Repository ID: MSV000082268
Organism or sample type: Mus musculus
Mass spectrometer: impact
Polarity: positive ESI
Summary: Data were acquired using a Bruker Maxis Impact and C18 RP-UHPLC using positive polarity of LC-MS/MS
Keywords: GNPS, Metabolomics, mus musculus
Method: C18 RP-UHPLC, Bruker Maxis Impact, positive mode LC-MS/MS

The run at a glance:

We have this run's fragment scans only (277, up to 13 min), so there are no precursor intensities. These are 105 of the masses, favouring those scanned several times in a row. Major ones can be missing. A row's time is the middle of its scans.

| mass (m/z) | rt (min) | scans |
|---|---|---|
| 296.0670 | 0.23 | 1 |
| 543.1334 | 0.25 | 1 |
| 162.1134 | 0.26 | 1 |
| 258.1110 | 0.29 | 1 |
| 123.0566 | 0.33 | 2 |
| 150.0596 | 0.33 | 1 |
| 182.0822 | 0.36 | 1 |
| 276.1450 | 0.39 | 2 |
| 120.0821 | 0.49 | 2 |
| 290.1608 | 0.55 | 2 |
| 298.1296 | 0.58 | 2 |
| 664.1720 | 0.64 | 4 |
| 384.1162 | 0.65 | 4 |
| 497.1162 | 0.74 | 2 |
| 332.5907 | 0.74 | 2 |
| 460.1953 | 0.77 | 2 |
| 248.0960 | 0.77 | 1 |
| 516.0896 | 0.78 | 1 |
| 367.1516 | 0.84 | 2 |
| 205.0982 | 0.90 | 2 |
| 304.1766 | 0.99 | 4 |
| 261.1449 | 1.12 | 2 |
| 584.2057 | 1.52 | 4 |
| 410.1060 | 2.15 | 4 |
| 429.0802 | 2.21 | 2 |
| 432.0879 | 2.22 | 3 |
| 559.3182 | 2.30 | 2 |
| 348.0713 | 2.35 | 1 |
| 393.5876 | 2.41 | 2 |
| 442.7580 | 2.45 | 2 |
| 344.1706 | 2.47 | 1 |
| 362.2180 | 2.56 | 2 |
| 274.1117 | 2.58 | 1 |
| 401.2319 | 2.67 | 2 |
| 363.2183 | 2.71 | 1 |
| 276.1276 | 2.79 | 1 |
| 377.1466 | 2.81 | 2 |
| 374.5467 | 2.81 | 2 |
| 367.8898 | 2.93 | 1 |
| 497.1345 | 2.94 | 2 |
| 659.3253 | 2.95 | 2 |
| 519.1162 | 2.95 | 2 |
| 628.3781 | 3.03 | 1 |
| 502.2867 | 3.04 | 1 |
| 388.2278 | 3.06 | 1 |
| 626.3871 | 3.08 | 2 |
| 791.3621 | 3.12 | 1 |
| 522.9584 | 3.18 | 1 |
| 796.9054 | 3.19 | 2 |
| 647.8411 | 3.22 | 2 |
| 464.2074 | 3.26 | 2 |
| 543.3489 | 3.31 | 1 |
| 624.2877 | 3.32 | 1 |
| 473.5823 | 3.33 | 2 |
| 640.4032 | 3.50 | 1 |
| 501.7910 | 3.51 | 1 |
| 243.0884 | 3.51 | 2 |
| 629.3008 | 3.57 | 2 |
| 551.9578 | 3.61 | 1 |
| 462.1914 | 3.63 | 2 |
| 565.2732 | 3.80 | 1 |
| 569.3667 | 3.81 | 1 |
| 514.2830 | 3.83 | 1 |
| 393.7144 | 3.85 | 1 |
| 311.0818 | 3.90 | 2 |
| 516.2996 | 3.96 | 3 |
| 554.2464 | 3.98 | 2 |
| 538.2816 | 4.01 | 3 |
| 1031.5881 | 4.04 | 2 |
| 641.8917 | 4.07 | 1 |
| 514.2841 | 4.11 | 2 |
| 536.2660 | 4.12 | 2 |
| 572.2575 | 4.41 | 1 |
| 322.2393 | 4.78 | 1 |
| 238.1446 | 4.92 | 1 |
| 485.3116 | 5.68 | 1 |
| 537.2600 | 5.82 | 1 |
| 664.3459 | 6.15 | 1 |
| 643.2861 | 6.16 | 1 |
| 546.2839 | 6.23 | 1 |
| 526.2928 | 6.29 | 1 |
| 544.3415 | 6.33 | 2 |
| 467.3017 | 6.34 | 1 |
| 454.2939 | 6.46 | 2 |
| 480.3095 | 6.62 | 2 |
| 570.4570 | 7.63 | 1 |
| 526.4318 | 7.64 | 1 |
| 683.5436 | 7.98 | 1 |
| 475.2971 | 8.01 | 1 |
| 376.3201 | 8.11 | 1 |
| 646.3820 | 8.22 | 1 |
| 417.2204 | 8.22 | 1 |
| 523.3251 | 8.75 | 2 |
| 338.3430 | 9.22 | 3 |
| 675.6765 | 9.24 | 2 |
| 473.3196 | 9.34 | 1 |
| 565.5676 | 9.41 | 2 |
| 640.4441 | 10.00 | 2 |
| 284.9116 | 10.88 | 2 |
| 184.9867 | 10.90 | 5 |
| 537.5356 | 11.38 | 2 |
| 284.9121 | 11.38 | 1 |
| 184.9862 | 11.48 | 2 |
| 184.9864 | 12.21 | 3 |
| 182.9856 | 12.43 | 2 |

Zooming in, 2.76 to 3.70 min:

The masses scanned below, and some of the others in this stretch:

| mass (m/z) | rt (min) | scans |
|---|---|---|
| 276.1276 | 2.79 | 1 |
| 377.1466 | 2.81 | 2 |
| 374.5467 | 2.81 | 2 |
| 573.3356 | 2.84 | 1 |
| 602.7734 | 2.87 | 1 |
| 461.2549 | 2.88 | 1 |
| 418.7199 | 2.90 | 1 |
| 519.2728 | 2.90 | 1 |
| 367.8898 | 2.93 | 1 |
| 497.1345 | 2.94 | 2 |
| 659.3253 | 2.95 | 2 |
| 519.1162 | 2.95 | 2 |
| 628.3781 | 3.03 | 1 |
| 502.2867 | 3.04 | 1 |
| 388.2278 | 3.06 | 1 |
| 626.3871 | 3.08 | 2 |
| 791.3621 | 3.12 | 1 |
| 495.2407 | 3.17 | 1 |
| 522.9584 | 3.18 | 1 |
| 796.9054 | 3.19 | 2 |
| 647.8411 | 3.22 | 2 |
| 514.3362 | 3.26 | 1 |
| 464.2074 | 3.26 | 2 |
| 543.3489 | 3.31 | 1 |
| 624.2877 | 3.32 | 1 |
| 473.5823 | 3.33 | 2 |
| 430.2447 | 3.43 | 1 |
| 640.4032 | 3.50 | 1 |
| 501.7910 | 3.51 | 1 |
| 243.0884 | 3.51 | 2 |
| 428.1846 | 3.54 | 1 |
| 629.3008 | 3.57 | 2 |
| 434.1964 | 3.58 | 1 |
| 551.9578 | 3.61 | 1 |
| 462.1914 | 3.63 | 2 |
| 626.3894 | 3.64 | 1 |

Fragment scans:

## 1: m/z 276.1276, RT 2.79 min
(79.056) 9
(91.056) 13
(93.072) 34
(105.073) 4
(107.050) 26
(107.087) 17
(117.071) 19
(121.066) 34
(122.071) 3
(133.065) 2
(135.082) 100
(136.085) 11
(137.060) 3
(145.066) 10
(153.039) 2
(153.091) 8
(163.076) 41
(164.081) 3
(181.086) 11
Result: Ion formula probably C12H22NO4S+. Estimated probability 0.66.

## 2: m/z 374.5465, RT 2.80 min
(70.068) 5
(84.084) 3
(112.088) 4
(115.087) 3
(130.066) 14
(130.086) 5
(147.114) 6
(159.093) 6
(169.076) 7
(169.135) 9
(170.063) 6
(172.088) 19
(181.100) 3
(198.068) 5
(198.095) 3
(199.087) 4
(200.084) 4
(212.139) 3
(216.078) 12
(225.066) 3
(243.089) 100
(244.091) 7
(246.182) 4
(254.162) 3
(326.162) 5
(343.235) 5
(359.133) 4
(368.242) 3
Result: Low-mass fragments fit 159.093 C10H11N2+, 147.114 C6H15N2O2+, 130.066 C9H8N+.

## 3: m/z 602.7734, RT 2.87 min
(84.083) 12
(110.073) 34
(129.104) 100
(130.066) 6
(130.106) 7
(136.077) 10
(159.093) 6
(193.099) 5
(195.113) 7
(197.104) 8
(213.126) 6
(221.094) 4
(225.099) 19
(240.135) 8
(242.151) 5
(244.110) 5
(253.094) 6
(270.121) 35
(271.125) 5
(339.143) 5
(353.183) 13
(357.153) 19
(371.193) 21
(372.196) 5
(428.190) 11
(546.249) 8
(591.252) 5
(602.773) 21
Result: Low-mass fragments fit 159.093 C10H11N2+, 136.077 C8H10NO+, 130.066 C9H8N+, 129.104 C6H13N2O+.

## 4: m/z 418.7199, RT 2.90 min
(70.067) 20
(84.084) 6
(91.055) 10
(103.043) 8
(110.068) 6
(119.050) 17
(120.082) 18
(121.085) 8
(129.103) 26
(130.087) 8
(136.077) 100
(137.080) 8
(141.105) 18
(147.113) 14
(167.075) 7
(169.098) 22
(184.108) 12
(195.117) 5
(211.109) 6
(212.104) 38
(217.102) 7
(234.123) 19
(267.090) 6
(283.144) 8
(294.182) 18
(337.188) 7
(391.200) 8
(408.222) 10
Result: Low-mass fragments fit 136.077 C8H10NO+, 130.087 C6H12NO2+, 129.103 C6H13N2O+, 120.082 C8H10N+, 91.055 C7H7+.

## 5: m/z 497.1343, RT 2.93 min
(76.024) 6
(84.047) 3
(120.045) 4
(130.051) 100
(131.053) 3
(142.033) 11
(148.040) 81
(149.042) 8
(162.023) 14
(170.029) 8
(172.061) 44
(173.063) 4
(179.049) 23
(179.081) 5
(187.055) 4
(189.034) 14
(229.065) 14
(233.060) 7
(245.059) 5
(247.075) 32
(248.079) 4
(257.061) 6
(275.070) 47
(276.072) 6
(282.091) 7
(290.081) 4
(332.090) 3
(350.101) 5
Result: C20H25N4O9S+; most likely C20H24N4O9S as [M+H]+. No structure assigned. Estimated probability 0.81. Likely class: Carboxylic acids and derivatives.
Candidates for C20H24N4O9S [M+H]+, with the chance of each: 10% CC(=O)NC(CCC(=O)NC(CSC(=O)c1ccccc1NC=O)C(=O)NCC(=O)O)C(=O)O (in silico) | 90% none of these

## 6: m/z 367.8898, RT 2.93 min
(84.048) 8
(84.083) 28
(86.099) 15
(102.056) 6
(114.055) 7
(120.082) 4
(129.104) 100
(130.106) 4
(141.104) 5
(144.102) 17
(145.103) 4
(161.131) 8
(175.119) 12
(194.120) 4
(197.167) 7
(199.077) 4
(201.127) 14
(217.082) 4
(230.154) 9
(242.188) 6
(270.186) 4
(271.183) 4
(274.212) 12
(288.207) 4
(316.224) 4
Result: Low-mass fragments fit 129.104 C6H13N2O+, 114.055 C5H8NO2+, 102.056 C4H8NO2+.

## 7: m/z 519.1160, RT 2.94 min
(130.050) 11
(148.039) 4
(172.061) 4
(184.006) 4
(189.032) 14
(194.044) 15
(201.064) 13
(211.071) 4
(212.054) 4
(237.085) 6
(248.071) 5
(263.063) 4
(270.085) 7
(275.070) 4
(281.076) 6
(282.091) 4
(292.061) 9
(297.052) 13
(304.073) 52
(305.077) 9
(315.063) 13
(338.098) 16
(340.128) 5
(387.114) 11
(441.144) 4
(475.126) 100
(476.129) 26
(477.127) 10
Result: Comes out with scan 5, and the two masses fit one molecule, C20H24N4O9S, as [M+H]+ there and [M+Na]+ here. The ion is then C20H24N4NaO9S+.

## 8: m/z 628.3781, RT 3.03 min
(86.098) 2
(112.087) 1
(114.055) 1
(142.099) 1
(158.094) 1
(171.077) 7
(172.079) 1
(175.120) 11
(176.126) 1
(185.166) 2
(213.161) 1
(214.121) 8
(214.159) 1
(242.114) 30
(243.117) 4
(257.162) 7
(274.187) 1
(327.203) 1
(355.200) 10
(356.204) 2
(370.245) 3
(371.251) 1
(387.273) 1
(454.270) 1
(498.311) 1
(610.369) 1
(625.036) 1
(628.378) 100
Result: C27H50N9O8+; most likely C27H49N9O8 as [M+H]+. No structure assigned. Estimated probability 0.81. Likely class: Carboxylic acids and derivatives.

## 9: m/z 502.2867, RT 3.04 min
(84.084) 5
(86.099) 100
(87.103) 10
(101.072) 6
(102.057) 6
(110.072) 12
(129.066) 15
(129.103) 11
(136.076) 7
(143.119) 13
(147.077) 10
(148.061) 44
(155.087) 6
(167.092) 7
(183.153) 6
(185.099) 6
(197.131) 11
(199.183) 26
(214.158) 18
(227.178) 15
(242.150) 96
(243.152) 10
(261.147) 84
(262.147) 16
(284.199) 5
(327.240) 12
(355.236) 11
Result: C22H40N5O8+; most likely C22H39N5O8 as [M+H]+. No structure assigned.

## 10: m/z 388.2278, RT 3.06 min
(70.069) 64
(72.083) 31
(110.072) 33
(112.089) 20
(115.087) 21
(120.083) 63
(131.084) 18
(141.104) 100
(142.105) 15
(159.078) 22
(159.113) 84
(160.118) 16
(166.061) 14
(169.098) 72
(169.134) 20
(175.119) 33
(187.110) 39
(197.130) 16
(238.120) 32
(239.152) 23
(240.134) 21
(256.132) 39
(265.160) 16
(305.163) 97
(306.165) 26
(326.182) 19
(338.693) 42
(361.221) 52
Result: Low-mass fragments fit 169.098 C8H13N2O2+, 141.104 C7H13N2O+, 115.087 C5H11N2O+, 110.072 C5H8N3+.

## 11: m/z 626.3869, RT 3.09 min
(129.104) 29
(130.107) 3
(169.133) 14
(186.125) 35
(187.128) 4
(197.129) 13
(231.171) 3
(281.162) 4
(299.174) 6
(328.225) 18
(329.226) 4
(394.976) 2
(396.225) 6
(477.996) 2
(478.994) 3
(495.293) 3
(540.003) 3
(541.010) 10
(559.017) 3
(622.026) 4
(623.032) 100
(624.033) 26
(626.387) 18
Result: C29H52N7O8+; most likely C29H51N7O8 as [M+H]+. No structure assigned.

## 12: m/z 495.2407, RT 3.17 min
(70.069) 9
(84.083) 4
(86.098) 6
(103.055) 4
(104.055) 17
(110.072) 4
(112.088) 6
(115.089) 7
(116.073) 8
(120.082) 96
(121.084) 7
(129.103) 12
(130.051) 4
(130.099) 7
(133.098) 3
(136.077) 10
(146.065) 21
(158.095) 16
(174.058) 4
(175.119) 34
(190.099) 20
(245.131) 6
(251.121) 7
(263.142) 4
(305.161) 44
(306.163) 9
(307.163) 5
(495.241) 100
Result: C22H35N6O5S+; most likely C22H34N6O5S as [M+H]+. No structure assigned. Estimated probability 0.79.
Candidates for C22H34N6O5S [M+H]+, with the chance of each: 12% CSCCC(NC(C)=O)C(=O)NC(Cc1ccccc1)C(=O)NC(CCCNC(=N)N)C(=O)O (in silico) | 88% none of these

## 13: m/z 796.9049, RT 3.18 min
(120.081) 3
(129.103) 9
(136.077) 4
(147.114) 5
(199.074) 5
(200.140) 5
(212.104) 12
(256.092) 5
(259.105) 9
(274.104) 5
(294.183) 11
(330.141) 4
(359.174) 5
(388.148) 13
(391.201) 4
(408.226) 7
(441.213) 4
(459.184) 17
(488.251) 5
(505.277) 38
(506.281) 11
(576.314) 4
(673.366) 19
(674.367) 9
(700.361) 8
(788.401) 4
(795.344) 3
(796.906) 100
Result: Low-mass fragments fit 147.114 C6H15N2O2+, 136.077 C8H10NO+, 129.103 C6H13N2O+, 120.081 C8H10N+.

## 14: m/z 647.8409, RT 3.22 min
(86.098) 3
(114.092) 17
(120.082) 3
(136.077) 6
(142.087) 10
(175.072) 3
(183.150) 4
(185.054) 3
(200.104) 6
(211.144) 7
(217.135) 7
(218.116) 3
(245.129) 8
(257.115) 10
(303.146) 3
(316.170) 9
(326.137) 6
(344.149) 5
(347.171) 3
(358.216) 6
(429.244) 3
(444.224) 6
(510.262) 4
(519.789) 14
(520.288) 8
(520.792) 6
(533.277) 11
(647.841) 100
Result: Low-mass fragments fit 136.077 C8H10NO+, 120.082 C8H10N+, 114.092 C6H12NO+, 86.098 C5H12N+.

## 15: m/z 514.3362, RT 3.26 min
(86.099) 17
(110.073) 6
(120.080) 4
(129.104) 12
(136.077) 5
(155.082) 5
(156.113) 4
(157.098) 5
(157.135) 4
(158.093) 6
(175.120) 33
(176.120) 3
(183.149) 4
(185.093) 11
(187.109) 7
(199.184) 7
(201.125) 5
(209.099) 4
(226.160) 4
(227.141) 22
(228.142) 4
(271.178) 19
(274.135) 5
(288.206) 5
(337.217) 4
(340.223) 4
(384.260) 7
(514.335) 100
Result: C23H44N7O6+; most likely C23H43N7O6 as [M+H]+. No structure assigned. Estimated probability 0.74.

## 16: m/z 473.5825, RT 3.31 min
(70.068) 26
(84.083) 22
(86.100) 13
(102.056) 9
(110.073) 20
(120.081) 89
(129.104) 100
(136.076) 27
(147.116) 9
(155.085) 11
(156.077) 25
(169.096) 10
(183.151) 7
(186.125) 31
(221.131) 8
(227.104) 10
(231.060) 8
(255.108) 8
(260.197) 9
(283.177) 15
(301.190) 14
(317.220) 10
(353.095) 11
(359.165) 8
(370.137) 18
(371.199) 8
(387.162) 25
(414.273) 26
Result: Low-mass fragments fit 156.077 C6H10N3O2+, 129.104 C6H13N2O+, 120.081 C8H10N+, 102.056 C4H8NO2+.

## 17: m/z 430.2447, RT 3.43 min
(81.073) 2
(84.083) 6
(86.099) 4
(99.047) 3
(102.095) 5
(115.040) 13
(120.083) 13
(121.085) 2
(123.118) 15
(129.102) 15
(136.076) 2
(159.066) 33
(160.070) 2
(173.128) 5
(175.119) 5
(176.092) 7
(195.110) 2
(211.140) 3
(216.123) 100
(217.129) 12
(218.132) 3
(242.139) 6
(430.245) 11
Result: Low-mass fragments fit 123.118 C9H15+, 115.040 C5H7O3+.

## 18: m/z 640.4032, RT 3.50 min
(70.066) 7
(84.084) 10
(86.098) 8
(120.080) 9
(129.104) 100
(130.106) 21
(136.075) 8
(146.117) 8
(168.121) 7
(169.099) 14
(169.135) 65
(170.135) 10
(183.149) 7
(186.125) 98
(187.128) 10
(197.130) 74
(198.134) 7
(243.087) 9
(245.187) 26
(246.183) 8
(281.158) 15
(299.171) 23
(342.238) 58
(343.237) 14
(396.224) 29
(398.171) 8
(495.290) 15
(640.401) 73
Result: Low-mass fragments fit 129.104 C6H13N2O+, 86.098 C5H12N+, 70.066 C4H8N+.

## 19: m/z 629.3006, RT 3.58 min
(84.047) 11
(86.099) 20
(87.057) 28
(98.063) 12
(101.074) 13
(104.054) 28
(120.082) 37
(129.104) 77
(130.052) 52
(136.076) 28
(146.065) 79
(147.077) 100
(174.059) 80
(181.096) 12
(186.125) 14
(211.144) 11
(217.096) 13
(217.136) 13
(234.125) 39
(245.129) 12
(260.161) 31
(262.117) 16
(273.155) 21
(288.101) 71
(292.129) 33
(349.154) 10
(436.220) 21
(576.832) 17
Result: Low-mass fragments fit 147.077 C5H11N2O3+, 129.104 C6H13N2O+, 120.082 C8H10N+.

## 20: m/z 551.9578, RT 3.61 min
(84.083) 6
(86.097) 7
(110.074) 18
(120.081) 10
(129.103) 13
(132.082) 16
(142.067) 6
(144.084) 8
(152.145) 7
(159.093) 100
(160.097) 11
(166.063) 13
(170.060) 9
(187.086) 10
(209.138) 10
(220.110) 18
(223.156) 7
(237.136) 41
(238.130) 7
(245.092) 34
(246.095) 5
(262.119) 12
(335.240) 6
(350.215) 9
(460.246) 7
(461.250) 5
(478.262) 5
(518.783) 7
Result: Low-mass fragments fit 159.093 C10H11N2+, 132.082 C9H10N+, 129.103 C6H13N2O+, 120.081 C8H10N+, 86.097 C5H12N+.

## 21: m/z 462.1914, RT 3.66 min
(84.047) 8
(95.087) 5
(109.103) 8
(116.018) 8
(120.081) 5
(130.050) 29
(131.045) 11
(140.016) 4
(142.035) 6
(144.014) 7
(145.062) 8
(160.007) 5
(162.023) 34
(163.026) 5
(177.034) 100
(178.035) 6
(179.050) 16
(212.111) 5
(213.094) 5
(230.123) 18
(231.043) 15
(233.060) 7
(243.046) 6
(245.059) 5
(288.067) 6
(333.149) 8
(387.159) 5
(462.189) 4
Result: C19H32N3O8S+; most likely C19H31N3O8S as [M+H]+. No structure assigned. Estimated probability 0.84. Likely class: Carboxylic acids and derivatives.

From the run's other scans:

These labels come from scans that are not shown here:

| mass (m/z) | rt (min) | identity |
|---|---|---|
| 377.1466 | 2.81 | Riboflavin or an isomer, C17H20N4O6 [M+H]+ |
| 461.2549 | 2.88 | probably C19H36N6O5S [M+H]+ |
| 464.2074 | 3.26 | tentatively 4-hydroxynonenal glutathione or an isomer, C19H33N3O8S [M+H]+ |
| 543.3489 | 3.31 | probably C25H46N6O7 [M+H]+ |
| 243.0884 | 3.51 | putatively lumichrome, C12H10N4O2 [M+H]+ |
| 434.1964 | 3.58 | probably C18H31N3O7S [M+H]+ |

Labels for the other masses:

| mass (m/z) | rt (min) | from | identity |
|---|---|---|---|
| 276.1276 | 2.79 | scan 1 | tentatively C12H22NO4S+ |
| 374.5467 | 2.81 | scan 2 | unlabelled |
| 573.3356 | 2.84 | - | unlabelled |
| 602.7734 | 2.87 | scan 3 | unlabelled |
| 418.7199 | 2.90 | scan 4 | unlabelled |
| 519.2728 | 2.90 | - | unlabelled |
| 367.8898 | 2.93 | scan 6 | unlabelled |
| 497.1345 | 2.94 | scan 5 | probably C20H24N4O9S [M+H]+ |
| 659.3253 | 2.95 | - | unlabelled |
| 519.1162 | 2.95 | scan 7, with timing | probably [M+Na]+ of the molecule that gives 497.1345 (C20H24N4O9S) |
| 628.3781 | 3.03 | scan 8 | probably C27H49N9O8 [M+H]+ |
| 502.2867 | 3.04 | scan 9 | probably C22H39N5O8 [M+H]+ |
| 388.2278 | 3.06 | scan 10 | unlabelled |
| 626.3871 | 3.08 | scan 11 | probably C29H51N7O8 [M+H]+ |
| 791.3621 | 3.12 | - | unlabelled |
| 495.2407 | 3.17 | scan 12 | probably C22H34N6O5S [M+H]+ |
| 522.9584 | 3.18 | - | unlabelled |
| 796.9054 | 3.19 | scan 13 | unlabelled |
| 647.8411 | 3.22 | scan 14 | unlabelled |
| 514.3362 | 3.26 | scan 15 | probably C23H43N7O6 [M+H]+ |
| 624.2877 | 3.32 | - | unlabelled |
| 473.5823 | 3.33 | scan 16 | unlabelled |
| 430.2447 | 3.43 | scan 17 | unlabelled |
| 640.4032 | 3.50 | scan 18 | unlabelled |
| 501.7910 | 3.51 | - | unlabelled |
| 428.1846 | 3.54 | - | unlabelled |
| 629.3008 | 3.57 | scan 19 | unlabelled |
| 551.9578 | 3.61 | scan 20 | unlabelled |
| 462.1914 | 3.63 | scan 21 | probably C19H31N3O8S [M+H]+ |
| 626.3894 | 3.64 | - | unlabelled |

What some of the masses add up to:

- At 2.94 min, 2 masses probably come from one molecule, C20H24N4O9S: 497.1345 [M+H]+ and 519.1162 [M+Na]+.